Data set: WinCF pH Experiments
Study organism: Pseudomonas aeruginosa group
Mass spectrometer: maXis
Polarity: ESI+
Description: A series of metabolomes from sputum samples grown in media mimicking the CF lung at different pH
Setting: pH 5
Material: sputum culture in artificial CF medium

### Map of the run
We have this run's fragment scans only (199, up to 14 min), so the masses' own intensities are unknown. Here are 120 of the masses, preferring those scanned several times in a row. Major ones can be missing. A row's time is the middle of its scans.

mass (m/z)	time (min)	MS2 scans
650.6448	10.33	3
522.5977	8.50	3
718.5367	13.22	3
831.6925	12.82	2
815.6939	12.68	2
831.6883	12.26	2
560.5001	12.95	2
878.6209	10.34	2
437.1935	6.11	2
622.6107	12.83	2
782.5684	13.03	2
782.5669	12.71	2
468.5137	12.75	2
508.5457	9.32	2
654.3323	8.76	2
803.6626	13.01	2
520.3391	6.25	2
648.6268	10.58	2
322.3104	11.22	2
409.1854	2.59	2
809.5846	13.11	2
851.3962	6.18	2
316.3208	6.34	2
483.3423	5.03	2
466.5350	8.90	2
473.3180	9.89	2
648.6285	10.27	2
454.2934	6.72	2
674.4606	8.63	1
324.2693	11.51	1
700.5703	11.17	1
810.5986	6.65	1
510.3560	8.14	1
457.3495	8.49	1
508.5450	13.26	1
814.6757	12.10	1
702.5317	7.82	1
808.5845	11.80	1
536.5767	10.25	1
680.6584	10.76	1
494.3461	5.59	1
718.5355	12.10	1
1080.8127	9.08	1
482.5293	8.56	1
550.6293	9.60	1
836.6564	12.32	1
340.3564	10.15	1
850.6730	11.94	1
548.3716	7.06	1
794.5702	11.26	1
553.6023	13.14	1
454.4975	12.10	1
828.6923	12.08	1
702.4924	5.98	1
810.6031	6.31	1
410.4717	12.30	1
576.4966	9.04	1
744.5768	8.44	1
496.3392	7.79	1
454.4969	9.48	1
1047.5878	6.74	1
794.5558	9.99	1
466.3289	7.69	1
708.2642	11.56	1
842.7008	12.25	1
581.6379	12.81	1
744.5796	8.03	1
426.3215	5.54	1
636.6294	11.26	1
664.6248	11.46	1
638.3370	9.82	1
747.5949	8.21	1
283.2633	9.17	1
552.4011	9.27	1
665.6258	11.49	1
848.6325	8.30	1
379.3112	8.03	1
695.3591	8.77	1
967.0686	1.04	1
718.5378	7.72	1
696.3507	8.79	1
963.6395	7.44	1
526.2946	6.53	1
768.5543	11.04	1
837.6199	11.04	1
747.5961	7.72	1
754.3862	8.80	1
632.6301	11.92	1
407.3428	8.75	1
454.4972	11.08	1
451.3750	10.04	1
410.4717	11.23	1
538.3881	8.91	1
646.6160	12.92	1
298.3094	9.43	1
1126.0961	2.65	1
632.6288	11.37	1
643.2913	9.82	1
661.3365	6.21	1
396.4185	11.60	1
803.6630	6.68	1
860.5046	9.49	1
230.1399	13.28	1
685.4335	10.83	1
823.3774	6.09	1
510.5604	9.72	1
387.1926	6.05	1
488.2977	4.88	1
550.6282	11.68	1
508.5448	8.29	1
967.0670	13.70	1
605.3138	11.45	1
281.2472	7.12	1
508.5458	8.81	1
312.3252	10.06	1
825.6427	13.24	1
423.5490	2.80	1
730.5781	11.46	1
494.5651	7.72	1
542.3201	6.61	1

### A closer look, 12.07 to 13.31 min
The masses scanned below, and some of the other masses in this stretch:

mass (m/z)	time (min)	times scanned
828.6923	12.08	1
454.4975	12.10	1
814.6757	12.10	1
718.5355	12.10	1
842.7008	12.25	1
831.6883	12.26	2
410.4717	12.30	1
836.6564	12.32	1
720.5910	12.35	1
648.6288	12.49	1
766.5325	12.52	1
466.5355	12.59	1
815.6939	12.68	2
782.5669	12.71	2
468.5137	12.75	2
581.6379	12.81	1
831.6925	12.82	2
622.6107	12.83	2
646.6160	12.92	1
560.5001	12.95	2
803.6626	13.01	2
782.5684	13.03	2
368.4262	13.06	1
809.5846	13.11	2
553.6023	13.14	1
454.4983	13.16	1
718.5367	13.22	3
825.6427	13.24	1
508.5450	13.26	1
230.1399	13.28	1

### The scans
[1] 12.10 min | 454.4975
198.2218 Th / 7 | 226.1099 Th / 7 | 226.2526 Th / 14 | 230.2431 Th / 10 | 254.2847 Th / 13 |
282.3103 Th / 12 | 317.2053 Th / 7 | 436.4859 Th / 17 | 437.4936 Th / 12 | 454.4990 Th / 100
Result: Mass differences fit H2O to 436.4859. Ion formula probably C30H64NO+.

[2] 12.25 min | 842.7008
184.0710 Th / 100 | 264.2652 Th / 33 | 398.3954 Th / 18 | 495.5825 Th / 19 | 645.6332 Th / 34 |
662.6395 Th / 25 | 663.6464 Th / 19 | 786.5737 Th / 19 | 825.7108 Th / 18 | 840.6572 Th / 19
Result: Mass differences fit C6H12O6 to 662.6395. Formula: undetermined. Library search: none.

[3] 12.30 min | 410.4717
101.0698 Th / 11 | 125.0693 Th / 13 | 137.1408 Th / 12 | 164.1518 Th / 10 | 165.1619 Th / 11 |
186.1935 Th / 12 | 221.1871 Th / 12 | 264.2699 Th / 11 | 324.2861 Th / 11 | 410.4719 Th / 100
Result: Ion formula probably C28H60N+.

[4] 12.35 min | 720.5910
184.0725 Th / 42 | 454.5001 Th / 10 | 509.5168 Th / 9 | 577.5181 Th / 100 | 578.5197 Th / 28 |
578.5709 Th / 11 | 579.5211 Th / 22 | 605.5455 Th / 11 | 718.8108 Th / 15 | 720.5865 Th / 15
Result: Ion formula probably C40H83NO7P+. Estimated probability 0.57. Likely class: Glycerophospholipids.

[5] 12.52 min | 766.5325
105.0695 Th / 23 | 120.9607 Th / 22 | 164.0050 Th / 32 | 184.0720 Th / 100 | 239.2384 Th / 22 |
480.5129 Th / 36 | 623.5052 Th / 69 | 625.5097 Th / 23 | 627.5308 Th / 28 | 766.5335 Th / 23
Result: Mass differences fit C2H8NO4P to 625.5097. By mass alone: 105.0695 C8H9+. Formula: undetermined. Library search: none.

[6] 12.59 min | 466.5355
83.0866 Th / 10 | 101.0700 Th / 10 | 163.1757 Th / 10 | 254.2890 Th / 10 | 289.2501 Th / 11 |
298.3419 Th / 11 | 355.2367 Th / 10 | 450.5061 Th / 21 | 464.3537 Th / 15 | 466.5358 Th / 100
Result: Ion formula probably C32H68N+.

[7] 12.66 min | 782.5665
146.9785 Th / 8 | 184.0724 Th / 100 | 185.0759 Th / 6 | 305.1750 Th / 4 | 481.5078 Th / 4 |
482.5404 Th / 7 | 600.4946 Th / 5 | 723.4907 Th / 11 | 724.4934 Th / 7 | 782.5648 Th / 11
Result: Mass differences fit C3H9N to 723.4907. C44H81NO8P+; most likely C44H80NO8P as [M+H]+. No structure assigned. Estimated probability 0.83. Likely class: Glycerophospholipids. This scan alone may not settle the call.

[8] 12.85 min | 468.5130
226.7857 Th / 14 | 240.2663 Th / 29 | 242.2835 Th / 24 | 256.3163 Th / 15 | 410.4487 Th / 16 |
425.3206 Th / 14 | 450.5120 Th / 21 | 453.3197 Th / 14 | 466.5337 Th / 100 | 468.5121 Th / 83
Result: Ion formula probably C31H66NO+. This scan alone may not settle the call. Some main peaks are unassigned, so the spectrum may be mixed.

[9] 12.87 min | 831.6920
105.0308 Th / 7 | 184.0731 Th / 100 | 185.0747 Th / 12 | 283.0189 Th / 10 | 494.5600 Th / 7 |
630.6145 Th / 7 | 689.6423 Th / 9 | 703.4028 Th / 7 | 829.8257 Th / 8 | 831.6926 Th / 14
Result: A weak lead: SM 42:1;O3, C47H95N2O7P, [M+H]+. Estimated probability 0.57.

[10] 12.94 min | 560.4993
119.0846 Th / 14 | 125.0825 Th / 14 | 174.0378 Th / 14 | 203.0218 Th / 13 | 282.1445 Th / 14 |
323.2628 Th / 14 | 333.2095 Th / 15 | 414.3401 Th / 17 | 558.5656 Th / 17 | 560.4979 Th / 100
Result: Ion formula probably C34H67NNaO3+. Another ion of the same compound would help confirm this.

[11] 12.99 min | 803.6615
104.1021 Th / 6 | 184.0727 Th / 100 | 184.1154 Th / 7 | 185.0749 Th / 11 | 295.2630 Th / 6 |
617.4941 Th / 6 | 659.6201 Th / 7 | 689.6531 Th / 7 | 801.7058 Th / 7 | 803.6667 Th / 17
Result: Ion formula probably C45H92N2O7P+.

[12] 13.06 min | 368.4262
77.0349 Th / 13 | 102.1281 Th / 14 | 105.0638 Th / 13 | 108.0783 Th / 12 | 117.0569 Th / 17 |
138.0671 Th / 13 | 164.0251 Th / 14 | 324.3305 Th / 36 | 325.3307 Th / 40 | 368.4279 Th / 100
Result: By mass alone: 102.1281 C6H16N+. Formula: undetermined. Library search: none.

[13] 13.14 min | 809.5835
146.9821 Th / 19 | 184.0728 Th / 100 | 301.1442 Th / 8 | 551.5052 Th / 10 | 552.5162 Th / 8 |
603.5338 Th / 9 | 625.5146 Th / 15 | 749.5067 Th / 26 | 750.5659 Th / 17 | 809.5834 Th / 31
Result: Ion formula probably C45H82N2O8P+. Estimated probability 0.64.

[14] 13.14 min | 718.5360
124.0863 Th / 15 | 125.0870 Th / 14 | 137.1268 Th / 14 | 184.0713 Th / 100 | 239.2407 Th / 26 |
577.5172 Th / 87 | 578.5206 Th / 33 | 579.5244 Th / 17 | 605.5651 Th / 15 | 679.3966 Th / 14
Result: Mass differences fit C2H8NO4P to 577.5172. Ion formula C39H77NO8P+; adduct and structure open.

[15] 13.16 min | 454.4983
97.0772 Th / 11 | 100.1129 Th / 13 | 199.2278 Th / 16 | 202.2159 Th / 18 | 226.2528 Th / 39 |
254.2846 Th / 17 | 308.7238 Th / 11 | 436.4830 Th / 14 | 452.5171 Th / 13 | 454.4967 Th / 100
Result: Ion formula probably C30H64NO+.

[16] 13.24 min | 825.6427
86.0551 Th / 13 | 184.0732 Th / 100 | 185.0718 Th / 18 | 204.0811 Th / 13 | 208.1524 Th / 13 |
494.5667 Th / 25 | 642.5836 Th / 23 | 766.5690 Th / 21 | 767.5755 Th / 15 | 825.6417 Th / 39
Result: Mass differences fit C3H9N to 766.5690. Ion formula probably C47H90N2O7P+.

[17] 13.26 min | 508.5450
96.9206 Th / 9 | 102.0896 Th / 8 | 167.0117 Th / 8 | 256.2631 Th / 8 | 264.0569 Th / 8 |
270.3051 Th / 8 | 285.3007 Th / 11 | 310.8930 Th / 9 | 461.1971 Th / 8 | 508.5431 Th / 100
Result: Ion formula probably C34H70NO+.

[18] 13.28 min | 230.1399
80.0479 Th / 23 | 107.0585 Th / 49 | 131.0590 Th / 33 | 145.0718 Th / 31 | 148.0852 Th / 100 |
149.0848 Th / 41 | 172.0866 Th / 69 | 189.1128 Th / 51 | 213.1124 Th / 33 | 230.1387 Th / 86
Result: Mass differences fit NH3 to 213.1124. Ion formula probably C12H16N5+. The call may need more than this one scan. Some main peaks are unassigned, so the spectrum may be mixed.

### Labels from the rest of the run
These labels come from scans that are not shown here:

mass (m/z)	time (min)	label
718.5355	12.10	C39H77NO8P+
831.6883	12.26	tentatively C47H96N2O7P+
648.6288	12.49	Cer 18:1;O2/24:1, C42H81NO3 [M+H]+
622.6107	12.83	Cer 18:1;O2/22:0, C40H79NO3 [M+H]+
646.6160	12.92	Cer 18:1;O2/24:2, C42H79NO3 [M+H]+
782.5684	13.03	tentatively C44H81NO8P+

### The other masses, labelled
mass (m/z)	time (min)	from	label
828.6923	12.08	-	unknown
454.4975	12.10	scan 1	tentatively C30H64NO+
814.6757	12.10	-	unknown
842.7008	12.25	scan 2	unknown
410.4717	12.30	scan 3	tentatively C28H60N+
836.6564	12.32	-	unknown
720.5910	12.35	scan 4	tentatively C40H83NO7P+
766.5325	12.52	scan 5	unknown
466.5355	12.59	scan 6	tentatively C32H68N+
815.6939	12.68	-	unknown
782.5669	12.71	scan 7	probably C44H80NO8P [M+H]+
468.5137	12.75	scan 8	tentatively C31H66NO+ (the spectrum may be mixed)
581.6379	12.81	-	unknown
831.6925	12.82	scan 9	tentatively SM 42:1;O3, C47H95N2O7P [M+H]+
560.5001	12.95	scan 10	tentatively C34H67NNaO3+
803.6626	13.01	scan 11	tentatively C45H92N2O7P+
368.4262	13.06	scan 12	unknown
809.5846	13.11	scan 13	tentatively C45H82N2O8P+
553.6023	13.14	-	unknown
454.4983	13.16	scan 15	tentatively C30H64NO+
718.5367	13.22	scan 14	probably C39H77NO8P+
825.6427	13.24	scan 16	tentatively C47H90N2O7P+
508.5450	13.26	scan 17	tentatively C34H70NO+
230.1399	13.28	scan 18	tentatively C12H16N5+ (the spectrum may be mixed)